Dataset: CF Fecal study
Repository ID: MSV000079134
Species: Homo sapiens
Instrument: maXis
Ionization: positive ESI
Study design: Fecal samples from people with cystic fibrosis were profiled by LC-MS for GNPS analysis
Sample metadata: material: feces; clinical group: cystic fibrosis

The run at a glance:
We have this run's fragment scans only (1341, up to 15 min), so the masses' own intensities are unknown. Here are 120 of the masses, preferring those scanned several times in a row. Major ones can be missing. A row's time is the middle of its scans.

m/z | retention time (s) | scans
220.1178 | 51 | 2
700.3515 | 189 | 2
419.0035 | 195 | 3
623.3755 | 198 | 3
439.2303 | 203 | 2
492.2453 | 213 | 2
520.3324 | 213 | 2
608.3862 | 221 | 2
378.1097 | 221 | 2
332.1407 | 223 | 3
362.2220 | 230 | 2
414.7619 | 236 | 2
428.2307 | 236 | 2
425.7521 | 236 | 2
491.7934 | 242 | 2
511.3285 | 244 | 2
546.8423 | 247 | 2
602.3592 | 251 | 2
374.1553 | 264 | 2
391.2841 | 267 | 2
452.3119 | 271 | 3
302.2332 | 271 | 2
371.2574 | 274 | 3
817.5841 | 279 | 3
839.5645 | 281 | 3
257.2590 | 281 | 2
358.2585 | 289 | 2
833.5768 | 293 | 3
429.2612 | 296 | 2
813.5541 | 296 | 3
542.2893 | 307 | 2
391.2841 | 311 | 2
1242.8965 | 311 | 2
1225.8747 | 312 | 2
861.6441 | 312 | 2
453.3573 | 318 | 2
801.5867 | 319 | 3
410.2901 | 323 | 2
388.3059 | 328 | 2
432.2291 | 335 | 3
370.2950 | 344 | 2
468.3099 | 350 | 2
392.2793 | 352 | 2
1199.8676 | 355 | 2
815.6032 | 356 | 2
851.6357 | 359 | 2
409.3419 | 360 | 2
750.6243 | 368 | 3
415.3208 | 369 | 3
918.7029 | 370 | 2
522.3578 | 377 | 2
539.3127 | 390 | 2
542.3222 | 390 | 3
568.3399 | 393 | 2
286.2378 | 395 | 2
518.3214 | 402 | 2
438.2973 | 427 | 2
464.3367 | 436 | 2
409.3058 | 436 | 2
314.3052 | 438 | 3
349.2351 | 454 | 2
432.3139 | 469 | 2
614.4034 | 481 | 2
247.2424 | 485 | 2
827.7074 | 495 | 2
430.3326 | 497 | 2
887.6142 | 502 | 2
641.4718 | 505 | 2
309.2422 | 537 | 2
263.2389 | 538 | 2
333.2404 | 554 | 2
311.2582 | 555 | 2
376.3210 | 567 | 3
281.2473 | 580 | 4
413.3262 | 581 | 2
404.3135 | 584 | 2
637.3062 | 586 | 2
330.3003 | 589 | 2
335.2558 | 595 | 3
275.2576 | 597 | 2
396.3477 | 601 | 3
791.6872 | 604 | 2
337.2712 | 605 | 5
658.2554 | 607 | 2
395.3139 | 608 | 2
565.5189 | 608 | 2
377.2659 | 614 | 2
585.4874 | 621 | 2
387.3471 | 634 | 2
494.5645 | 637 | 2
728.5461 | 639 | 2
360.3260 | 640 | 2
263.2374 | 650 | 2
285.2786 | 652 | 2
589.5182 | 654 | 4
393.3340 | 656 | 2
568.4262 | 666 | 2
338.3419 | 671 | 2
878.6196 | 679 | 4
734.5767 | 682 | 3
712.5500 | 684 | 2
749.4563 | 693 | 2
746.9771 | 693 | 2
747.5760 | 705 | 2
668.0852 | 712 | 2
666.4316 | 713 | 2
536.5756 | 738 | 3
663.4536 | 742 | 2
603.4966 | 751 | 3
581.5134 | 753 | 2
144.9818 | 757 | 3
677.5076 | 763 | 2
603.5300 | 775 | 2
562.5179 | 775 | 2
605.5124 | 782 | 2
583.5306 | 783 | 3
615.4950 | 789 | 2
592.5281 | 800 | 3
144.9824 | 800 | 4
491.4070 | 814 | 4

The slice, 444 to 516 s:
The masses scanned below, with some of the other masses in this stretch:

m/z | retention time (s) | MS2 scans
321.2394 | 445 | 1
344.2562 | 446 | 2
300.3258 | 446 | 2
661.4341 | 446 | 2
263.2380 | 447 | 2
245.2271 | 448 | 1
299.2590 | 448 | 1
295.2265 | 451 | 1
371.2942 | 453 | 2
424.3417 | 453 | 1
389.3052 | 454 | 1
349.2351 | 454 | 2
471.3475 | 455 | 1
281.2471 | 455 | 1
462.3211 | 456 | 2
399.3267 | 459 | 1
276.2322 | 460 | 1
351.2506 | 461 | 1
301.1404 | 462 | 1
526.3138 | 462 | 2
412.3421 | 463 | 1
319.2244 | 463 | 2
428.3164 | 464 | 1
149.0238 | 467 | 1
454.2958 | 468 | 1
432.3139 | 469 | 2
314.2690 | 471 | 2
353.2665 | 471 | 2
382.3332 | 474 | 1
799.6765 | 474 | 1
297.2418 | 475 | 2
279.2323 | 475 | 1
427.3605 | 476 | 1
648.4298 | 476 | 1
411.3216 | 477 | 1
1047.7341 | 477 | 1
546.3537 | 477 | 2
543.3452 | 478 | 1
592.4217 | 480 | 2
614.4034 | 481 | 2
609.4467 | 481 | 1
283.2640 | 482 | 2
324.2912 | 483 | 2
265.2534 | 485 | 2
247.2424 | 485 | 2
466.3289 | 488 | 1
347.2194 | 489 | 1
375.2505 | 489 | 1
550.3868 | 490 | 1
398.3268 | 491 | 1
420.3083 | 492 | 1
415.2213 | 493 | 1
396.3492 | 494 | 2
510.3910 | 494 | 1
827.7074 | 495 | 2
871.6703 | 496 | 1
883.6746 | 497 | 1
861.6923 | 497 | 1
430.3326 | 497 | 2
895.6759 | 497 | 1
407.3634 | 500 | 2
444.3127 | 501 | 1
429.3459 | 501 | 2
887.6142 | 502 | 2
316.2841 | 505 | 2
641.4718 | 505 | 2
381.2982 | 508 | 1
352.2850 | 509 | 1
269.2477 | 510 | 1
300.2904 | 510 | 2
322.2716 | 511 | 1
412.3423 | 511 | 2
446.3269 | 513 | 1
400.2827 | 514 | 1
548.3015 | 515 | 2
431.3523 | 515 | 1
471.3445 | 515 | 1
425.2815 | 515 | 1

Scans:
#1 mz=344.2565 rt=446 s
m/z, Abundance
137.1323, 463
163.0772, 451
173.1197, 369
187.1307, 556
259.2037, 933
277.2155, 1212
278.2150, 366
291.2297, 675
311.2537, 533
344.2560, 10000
Ion formula C20H35NNaO2+; adduct and structure open. This ion alone may not settle the call.
Peak assignments: m/z 137.1323 C10H17+; m/z 173.1197 C12H15N+•; m/z 277.2155 C18H29O2+; m/z 344.2560 C20H35NNaO2+ precursor

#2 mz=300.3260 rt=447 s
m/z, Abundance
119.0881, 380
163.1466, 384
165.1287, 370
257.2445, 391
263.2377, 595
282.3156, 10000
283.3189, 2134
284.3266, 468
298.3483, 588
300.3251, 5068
Ion formula probably C19H42NO+. This scan alone may not settle the call.
Peak assignments: m/z 282.3156 C19H40N+; m/z 300.3251 C19H42NO+ precursor
Ranked candidates for C19H41NO [M+H]+: 18-(methylamino)octadecan-7-ol, CCCCCCC(O)CCCCCCCCCCCNC (0.16); none of these (0.84)

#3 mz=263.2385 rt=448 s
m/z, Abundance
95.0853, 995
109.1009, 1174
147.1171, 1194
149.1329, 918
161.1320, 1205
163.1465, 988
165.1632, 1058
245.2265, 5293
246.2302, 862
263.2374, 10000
Ion formula C18H31O+; adduct and structure open. Class: Fatty Acyls.
Peak assignments: m/z 95.0853 C7H11+; m/z 109.1009 C8H13+; m/z 147.1171 C11H15+; m/z 149.1329 C11H17+; m/z 161.1320 C12H17+; m/z 165.1632 C12H21+; m/z 245.2265 C18H29+; m/z 263.2374 C18H31O+ precursor

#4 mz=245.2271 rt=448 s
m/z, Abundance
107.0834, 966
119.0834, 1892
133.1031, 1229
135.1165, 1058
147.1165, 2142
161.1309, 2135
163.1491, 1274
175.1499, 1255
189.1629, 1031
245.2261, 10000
Ion formula C18H29+; adduct and structure open. This scan alone may not settle the call.

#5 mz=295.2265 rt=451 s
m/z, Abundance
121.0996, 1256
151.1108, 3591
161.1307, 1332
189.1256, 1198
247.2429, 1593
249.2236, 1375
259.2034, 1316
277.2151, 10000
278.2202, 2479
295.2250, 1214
Ion formula C18H31O3+; adduct and structure open.
Peak assignments: m/z 151.1108 C10H15O+; m/z 277.2151 C18H29O2+; m/z 295.2250 C18H31O3+ precursor

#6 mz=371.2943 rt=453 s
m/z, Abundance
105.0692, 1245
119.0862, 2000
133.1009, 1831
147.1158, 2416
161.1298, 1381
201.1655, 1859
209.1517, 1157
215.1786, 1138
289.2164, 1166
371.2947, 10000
Ion formula C25H39O2+; adduct and structure open. Class: Steroids and steroid derivatives.
Peak assignments: m/z 105.0692 C8H9+; m/z 119.0862 C9H11+; m/z 133.1009 C10H13+; m/z 147.1158 C11H15+; m/z 215.1786 C16H23+; m/z 289.2164 C19H29O2+; m/z 371.2947 C25H39O2+ precursor

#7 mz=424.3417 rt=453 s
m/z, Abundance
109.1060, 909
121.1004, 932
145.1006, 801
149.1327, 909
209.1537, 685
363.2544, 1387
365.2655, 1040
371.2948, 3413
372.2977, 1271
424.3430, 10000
Ion formula C25H46NO4+; adduct and structure open.
Peak assignments: m/z 121.1004 C9H13+; m/z 145.1006 C11H13+; m/z 149.1327 C11H17+; m/z 209.1537 C13H21O2+; m/z 371.2948 C25H39O2+; m/z 424.3430 C25H46NO4+ precursor

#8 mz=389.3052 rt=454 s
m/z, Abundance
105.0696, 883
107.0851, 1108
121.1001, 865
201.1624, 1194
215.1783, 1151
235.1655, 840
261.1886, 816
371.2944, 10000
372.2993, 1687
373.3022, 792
Ion formula C25H41O3+; adduct and structure open. This ion alone may not settle the call.
Peak assignments: m/z 105.0696 C8H9+; m/z 107.0851 C8H11+; m/z 121.1001 C9H13+; m/z 201.1624 C15H21+; m/z 215.1783 C16H23+; m/z 371.2944 C25H39O2+

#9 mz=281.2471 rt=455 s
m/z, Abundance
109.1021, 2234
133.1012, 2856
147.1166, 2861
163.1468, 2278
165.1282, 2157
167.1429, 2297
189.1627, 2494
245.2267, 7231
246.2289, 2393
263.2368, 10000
Ion formula C18H33O2+; adduct and structure open. This scan alone may not settle the call.
Peak assignments: m/z 133.1012 C10H13+; m/z 147.1166 C11H15+; m/z 167.1429 C11H19O+; m/z 245.2267 C18H29+; m/z 263.2368 C18H31O+

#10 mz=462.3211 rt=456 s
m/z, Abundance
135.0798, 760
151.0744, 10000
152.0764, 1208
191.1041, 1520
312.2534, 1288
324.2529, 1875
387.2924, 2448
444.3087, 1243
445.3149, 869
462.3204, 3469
C27H44NO5+; most likely C27H43NO5 as [M+H]+. No structure assigned.
Peak assignments: m/z 135.0798 C9H11O+; m/z 151.0744 C9H11O2+; m/z 312.2534 C18H34NO3+; m/z 324.2529 C19H34NO3+; m/z 444.3087 C27H42NO4+; m/z 462.3204 C27H44NO5+ precursor
Ranked candidates for C27H43NO5 [M+H]+: Cc1c(O)cc2c(c1C)OC(C)(CCCC(C)CCCC(C)CCC(=O)NCC(=O)O)CC2 (in silico) (0.20); none of these (0.80)

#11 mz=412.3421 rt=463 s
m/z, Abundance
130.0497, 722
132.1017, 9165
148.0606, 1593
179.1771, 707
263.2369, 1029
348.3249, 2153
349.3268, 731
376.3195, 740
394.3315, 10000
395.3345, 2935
Ion formula C24H46NO4+; adduct and structure open. Class: Carboxylic acids and derivatives.
Peak assignments: m/z 130.0497 C5H8NO3+; m/z 132.1017 C6H14NO2+; m/z 148.0606 C5H10NO4+; m/z 263.2369 C18H31O+; m/z 348.3249 C23H42NO+; m/z 376.3195 C24H42NO2+; m/z 394.3315 C24H44NO3+

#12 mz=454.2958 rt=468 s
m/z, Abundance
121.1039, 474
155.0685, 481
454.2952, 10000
C23H45NNaO4S+; most likely C23H45NO4S as [M+Na]+. No structure assigned. Class: Carboxylic acids and derivatives. This ion alone may not settle the call.
Peak assignments: m/z 155.0685 C6H12NaO3+; m/z 454.2952 C23H45NNaO4S+ precursor

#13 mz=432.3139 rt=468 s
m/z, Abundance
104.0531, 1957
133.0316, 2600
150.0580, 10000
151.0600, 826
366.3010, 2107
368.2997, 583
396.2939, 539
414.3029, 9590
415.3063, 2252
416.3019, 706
Appears at about the same time as scan 12, and the two masses fit one molecule, C23H45NO4S, as [M+Na]+ there and [M+H]+ here. The ion is then C23H46NO4S+.
Peak assignments: m/z 104.0531 C4H10NS+; m/z 133.0316 C5H9O2S+; m/z 150.0580 C5H12NO2S+; m/z 366.3010 C22H40NO3+; m/z 368.2997 C22H42NOS+; m/z 396.2939 C23H42NO2S+; m/z 414.3029 C23H44NO3S+
Ranked candidates for C23H45NO4S [M+H]+: CCCCCCC(O)CCCCCCCCCCC(=O)NC(CCSC)C(=O)O (in silico) (0.17); none of these (0.83)

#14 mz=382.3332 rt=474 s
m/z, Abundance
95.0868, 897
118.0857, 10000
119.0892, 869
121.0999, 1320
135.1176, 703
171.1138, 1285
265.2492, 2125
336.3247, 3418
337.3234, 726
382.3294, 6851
A weak lead: FA 18:1 amide of norvaline, C23H43NO3, [M+H]+.
Peak assignments: m/z 118.0857 C5H12NO2+; m/z 135.1176 C10H15+; m/z 336.3247 C22H42NO+; m/z 382.3294 C23H44NO3+ precursor

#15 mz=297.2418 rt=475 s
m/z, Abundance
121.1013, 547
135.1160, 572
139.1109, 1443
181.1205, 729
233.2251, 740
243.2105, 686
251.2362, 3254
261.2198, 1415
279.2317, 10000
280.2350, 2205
C18H33O3+; most likely C18H32O3 as [M+H]+. No structure assigned.
Peak assignments: m/z 121.1013 C9H13+; m/z 135.1160 C10H15+; m/z 139.1109 C9H15O+; m/z 233.2251 C17H29+; m/z 243.2105 C18H27+; m/z 251.2362 C17H31O+; m/z 261.2198 C18H29O+; m/z 279.2317 C18H31O2+

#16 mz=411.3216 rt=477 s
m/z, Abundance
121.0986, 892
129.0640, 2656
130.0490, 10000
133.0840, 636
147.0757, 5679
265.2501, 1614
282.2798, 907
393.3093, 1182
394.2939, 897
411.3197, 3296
A weak lead: FA 18:1 amide of glutamine, C23H42N2O4, [M+H]+.
Peak assignments: m/z 130.0490 C5H8NO3+; m/z 147.0757 C5H11N2O3+; m/z 282.2798 C18H36NO+; m/z 393.3093 C23H41N2O3+; m/z 394.2939 C23H40NO4+; m/z 411.3197 C23H43N2O4+ precursor

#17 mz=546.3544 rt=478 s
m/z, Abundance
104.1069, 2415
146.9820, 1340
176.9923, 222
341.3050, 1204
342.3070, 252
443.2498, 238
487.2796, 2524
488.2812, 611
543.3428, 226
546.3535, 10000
C26H54NO7P, seen as [M+Na]+: LPC 18:0. The spectrum gives chain length, not branching or attachment site.
Peak assignments: m/z 104.1069 C5H14NO+; m/z 146.9820 C2H5NaO4P+; m/z 176.9923 C3H7NaO5P+; m/z 341.3050 C21H41O3+; m/z 487.2796 C23H45NaO7P+; m/z 546.3535 C26H54NNaO7P+ precursor

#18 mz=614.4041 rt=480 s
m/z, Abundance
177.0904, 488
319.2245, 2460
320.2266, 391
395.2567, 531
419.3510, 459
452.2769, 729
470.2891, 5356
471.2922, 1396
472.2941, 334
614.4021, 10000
C34H57NNaO7+; most likely C34H57NO7 as [M+Na]+. No structure assigned. Class: Steroids and steroid derivatives. This ion alone may not settle the call.
Peak assignments: m/z 177.0904 C11H13O2+; m/z 395.2567 C24H36NaO3+; m/z 452.2769 C26H39NNaO4+; m/z 470.2891 C26H41NNaO5+; m/z 614.4021 C34H57NNaO7+ precursor

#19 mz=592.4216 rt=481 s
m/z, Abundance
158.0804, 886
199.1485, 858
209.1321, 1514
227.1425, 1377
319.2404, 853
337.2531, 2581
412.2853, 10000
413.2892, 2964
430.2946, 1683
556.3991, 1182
Appears at about the same time as scan 18, and the two masses fit one molecule, C34H57NO7, as [M+Na]+ there and [M+H]+ here. That would make the ion C34H58NO7+.

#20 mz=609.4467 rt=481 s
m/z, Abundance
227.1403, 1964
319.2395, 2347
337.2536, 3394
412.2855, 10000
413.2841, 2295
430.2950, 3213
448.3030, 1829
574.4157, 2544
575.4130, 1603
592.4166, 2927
Elutes with scan 18, and together they fit one molecule, C34H57NO7, as [M+Na]+ there and [M+NH4]+ here. The ion is then C34H61N2O7+.

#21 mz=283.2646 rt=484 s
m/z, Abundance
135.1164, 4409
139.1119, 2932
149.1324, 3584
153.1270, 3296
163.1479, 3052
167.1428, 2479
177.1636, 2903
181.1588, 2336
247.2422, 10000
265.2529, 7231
Ion formula C18H35O2+; adduct and structure open.
Peak assignments: m/z 135.1164 C10H15+; m/z 139.1119 C9H15O+; m/z 149.1324 C11H17+; m/z 153.1270 C10H17O+; m/z 167.1428 C11H19O+; m/z 181.1588 C12H21O+; m/z 247.2422 C18H31+; m/z 265.2529 C18H33O+

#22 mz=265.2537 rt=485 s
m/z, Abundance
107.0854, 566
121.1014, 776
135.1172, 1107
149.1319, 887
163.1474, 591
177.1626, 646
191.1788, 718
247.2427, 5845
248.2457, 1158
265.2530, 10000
Ion formula C18H33O+; adduct and structure open.
Peak assignments: m/z 107.0854 C8H11+; m/z 121.1014 C9H13+; m/z 135.1172 C10H15+; m/z 149.1319 C11H17+; m/z 163.1474 C12H19+; m/z 177.1626 C13H21+; m/z 191.1788 C14H23+; m/z 247.2427 C18H31+; m/z 265.2530 C18H33O+ precursor

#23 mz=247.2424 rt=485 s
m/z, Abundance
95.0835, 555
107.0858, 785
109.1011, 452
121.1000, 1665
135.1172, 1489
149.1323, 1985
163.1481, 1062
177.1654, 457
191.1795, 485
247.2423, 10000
Ion formula C18H31+; adduct and structure open.
Peak assignments: m/z 107.0858 C8H11+; m/z 109.1011 C8H13+; m/z 135.1172 C10H15+; m/z 149.1323 C11H17+; m/z 163.1481 C12H19+; m/z 191.1795 C14H23+; m/z 247.2423 C18H31+ precursor

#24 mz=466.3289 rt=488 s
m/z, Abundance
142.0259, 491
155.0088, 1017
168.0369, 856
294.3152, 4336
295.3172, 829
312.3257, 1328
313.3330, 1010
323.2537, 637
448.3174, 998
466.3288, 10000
C23H49NO6P+; most likely C23H48NO6P as [M+H]+. No structure assigned. Class: Glycerophospholipids.
Peak assignments: m/z 142.0259 C2H9NO4P+; m/z 294.3152 C20H40N+; m/z 312.3257 C20H42NO+; m/z 448.3174 C23H47NO5P+; m/z 466.3288 C23H49NO6P+ precursor
Ranked candidates for C23H48NO6P [M+H]+: CCCCCCCCC=CCCCCCCCCNCCOP(=O)(O)OCC(O)CO (in silico) (0.09); none of these (0.91)

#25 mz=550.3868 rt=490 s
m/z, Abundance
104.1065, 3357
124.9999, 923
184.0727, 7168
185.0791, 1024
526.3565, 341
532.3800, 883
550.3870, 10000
LPC 20:1, C28H56NO7P, [M+H]+; lysophosphatidylcholine by its class-specific fragments.
Peak assignments: m/z 104.1065 C5H14NO+; m/z 124.9999 C2H6O4P+; m/z 184.0727 C5H15NO4P+; m/z 550.3870 C28H57NO7P+ precursor

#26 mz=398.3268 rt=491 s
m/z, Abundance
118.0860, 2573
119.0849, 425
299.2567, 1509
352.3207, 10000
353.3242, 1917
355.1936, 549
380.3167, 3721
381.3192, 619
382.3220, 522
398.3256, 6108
Ion formula C23H44NO4+; adduct and structure open. Class: Carboxylic acids and derivatives.
Peak assignments: m/z 118.0860 C5H12NO2+; m/z 119.0849 C9H11+; m/z 299.2567 C18H35O3+; m/z 352.3207 C22H42NO2+; m/z 380.3167 C23H42NO3+; m/z 398.3256 C23H44NO4+ precursor

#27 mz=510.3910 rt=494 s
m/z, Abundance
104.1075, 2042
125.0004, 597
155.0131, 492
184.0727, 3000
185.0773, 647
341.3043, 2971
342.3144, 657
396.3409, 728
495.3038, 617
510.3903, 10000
C26H57NO6P+; most likely C26H56NO6P as [M+H]+. No structure assigned. Class: Glycerophospholipids.
Peak assignments: m/z 104.1075 C5H14NO+; m/z 125.0004 C2H6O4P+; m/z 184.0727 C5H15NO4P+; m/z 341.3043 C21H41O3+; m/z 342.3144 C24H40N+; m/z 510.3903 C26H57NO6P+ precursor

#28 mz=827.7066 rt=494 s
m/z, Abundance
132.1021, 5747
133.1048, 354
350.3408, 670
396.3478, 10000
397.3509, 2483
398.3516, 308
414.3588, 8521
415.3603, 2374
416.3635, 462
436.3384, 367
Ion formula probably C48H95N2O8+. This ion alone may not settle the call.
Peak assignments: m/z 132.1021 C6H14NO2+; m/z 350.3408 C23H44NO+; m/z 396.3478 C24H46NO3+; m/z 414.3588 C24H48NO4+

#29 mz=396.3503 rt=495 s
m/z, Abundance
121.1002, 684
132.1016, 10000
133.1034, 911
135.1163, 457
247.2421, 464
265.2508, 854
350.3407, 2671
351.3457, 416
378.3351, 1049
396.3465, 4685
Lipid FA 18:1 amide of leucine (C24H45NO3, [M+H]+); chains and positions are not fixed.
Peak assignments: m/z 121.1002 C9H13+; m/z 132.1016 C6H14NO2+; m/z 135.1163 C10H15+; m/z 247.2421 C18H31+; m/z 265.2508 C18H33O+; m/z 350.3407 C23H44NO+; m/z 378.3351 C24H44NO2+; m/z 396.3465 C24H46NO3+ precursor

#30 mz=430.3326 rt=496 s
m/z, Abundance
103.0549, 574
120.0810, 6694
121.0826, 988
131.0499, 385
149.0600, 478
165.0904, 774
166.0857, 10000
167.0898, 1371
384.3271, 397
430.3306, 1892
Ion formula C27H44NO3+; adduct and structure open. Class: Carboxylic acids and derivatives.
Peak assignments: m/z 103.0549 C8H7+; m/z 120.0810 C8H10N+; m/z 149.0600 C9H9O2+; m/z 165.0904 C10H13O2+; m/z 166.0857 C9H12NO2+; m/z 430.3306 C27H44NO3+ precursor

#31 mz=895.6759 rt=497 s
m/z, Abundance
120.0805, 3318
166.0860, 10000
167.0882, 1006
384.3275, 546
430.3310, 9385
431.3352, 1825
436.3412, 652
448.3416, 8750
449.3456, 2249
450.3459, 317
Ion formula C54H91N2O8+; adduct and structure open.
Peak assignments: m/z 120.0805 C8H10N+; m/z 166.0860 C9H12NO2+; m/z 384.3275 C26H42NO+; m/z 430.3310 C27H44NO3+; m/z 436.3412 C26H46NO4+; m/z 448.3416 C27H46NO4+

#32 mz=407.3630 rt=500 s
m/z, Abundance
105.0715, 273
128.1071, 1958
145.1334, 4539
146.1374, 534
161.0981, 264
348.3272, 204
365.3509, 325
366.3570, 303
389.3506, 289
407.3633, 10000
C25H47N2O2+; most likely C25H46N2O2 as [M+H]+. No structure assigned.
Peak assignments: m/z 128.1071 C7H14NO+; m/z 145.1334 C7H17N2O+; m/z 348.3272 C23H42NO+; m/z 365.3509 C23H45N2O+; m/z 389.3506 C25H45N2O+; m/z 407.3633 C25H47N2O2+ precursor

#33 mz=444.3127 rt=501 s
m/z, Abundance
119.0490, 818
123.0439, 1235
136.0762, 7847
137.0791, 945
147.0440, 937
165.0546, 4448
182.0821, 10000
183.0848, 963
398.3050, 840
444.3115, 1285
Lipid FA 18:2 amide of tyrosine (C27H41NO4, [M+H]+), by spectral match. Double-bond position and branching are not determined.
Peak assignments: m/z 119.0490 C8H7O+; m/z 123.0439 C7H7O2+; m/z 136.0762 C8H10NO+; m/z 147.0440 C9H7O2+; m/z 165.0546 C9H9O3+; m/z 444.3115 C27H42NO4+ precursor

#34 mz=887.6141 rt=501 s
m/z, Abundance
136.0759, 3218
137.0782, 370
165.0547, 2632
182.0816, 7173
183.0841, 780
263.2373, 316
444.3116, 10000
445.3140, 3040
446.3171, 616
Comes out with scan 33, and together they fit one molecule, C27H41NO4, as [M+H]+ there and [2M+H]+ here. The ion is then C54H83N2O8+.
Peak assignments: m/z 136.0759 C8H10NO+; m/z 165.0547 C9H9O3+; m/z 182.0816 C9H12NO3+; m/z 444.3116 C27H42NO4+

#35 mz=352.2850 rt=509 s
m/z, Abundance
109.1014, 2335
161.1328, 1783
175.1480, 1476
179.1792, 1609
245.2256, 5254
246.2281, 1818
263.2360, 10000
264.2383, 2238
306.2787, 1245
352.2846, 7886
Ion formula C21H38NO3+; adduct and structure open.
Peak assignments: m/z 109.1014 C8H13+; m/z 161.1328 C12H17+; m/z 175.1480 C13H19+; m/z 179.1792 C13H23+; m/z 245.2256 C18H29+; m/z 263.2360 C18H31O+; m/z 306.2787 C20H36NO+; m/z 352.2846 C21H38NO3+ precursor

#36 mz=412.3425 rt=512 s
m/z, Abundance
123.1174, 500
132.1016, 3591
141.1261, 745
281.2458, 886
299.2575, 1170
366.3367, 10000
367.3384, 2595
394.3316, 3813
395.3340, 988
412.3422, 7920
Ion formula C24H46NO4+; adduct and structure open. Class: Carboxylic acids and derivatives.
Peak assignments: m/z 123.1174 C9H15+; m/z 132.1016 C6H14NO2+; m/z 281.2458 C18H33O2+; m/z 299.2575 C18H35O3+; m/z 366.3367 C23H44NO2+; m/z 394.3316 C24H44NO3+; m/z 412.3422 C24H46NO4+ precursor

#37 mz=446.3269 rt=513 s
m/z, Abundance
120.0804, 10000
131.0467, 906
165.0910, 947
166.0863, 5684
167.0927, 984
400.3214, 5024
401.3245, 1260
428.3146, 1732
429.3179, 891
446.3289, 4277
Level 3: related to the [M+H]+ ion of 3-hydroxytetradecanoyl phenylalanine, CCCCCCCCCCCC(O)CC(=O)NC(Cc1ccccc1)C(=O)O, with +C4H6 (+54.0470 Da). That gives C27H43NO4 ([M+H]+). The link is tentative.
Peak assignments: m/z 120.0804 C8H10N+; m/z 166.0863 C9H12NO2+; m/z 400.3214 C26H42NO2+; m/z 428.3146 C27H42NO3+; m/z 446.3289 C27H44NO4+ precursor

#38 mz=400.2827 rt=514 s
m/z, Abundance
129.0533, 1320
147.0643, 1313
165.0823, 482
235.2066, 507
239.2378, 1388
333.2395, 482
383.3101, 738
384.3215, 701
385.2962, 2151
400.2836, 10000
Ion formula probably C23H39NNaO3+. This ion alone may not settle the call.

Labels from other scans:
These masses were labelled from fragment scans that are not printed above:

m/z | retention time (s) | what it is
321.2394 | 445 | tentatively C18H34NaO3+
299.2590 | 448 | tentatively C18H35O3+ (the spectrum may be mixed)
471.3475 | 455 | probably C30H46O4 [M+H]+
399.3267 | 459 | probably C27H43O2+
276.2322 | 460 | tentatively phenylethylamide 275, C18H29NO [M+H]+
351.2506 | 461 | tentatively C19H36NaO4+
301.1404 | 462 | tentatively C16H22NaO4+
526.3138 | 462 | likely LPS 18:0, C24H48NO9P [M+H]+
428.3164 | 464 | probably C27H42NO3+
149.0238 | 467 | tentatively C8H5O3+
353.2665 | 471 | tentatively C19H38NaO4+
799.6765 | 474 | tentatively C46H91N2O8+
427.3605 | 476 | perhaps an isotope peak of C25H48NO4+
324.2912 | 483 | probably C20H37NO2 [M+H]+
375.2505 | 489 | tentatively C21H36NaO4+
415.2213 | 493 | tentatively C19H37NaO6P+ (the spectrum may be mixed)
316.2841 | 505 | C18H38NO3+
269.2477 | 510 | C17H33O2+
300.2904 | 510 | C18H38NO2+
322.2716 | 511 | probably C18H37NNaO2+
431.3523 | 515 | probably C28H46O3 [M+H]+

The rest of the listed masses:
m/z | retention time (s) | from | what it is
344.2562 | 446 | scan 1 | probably C20H35NNaO2+
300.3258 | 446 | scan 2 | tentatively C19H42NO+
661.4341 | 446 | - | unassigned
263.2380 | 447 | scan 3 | C18H31O+
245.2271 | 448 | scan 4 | probably C18H29+
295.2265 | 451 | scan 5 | C18H31O3+
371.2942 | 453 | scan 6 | C25H39O2+
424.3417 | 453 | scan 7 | C25H46NO4+
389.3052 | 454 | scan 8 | probably C25H41O3+
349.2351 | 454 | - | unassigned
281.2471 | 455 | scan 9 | probably C18H33O2+
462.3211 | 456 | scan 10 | probably C27H43NO5 [M+H]+
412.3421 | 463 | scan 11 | C24H46NO4+
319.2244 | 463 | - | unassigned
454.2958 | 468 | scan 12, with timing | probably [M+Na]+ of the molecule that gives 432.3139 (C23H45NO4S)
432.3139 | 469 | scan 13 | probably C23H45NO4S [M+H]+
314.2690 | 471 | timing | probably [M+NH4]+ of the molecule that gives 297.2418 (C18H32O3)
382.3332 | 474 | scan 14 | tentatively FA 18:1 amide of norvaline, C23H43NO3 [M+H]+
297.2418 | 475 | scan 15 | probably C18H32O3 [M+H]+
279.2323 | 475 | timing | probably [M+H-H2O]+ of the molecule that gives 297.2418 (C18H32O3)
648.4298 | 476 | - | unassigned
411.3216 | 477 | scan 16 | tentatively FA 18:1 amide of glutamine, C23H42N2O4 [M+H]+
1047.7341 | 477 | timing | probably [2M+H]+ of the molecule that gives 546.3537 (putatively LPC 18:0)
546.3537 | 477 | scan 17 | putatively LPC 18:0, C26H54NO7P [M+Na]+
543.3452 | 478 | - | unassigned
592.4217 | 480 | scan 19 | probably C34H57NO7 [M+H]+
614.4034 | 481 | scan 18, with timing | probably [M+Na]+ of the molecule that gives 592.4217 (C34H57NO7)
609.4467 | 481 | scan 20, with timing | probably [M+NH4]+ of the molecule that gives 592.4217 (C34H57NO7)
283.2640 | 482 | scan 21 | C18H35O2+
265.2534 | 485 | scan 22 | C18H33O+
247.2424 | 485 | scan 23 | C18H31+
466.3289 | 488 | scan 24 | probably C23H48NO6P [M+H]+
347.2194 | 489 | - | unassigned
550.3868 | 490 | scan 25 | LPC 20:1, C28H56NO7P [M+H]+
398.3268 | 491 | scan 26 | C23H44NO4+
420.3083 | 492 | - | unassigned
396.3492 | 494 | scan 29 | FA 18:1 amide of leucine, C24H45NO3 [M+H]+
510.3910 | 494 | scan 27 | probably C26H56NO6P [M+H]+
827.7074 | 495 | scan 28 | tentatively C48H95N2O8+
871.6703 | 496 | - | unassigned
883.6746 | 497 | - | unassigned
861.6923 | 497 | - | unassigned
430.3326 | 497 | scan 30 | C27H44NO3+
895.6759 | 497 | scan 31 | C54H91N2O8+
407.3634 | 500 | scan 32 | probably C25H46N2O2 [M+H]+
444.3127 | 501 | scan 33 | putatively FA 18:2 amide of tyrosine, C27H41NO4 [M+H]+
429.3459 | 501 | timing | probably [M+Na]+ of the molecule that gives 407.3634 (C25H46N2O2)
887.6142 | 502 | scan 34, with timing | probably [2M+H]+ of the molecule that gives 444.3127 (putatively FA 18:2 amide of tyrosine)
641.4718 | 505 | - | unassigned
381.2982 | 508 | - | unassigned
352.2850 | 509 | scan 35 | C21H38NO3+
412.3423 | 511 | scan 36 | C24H46NO4+
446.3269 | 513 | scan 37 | probably C27H43NO4 [M+H]+
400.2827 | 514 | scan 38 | tentatively C23H39NNaO3+
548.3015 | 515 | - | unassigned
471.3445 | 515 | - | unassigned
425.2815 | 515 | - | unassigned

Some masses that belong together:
- At 469 s, 2 masses probably come from one molecule, C23H45NO4S: 432.3139 [M+H]+ and 454.2958 [M+Na]+.
- At 475 s, 3 masses probably come from one molecule, C18H32O3: 297.2418 [M+H]+, 314.2690 [M+NH4]+ and 279.2323 [M+H-H2O]+.
- At 477 s, 2 masses probably come from one molecule, putatively LPC 18:0 (C26H54NO7P): 546.3537 [M+Na]+ and 1047.7341 [2M+H]+.
- At 480 s, 3 masses probably come from one molecule, C34H57NO7: 592.4217 [M+H]+, 614.4034 [M+Na]+ and 609.4467 [M+NH4]+.
- At 500 s, 2 masses probably come from one molecule, C25H46N2O2: 407.3634 [M+H]+ and 429.3459 [M+Na]+.
- At 501 s, 2 masses probably come from one molecule, putatively FA 18:2 amide of tyrosine (C27H41NO4): 444.3127 [M+H]+ and 887.6142 [2M+H]+.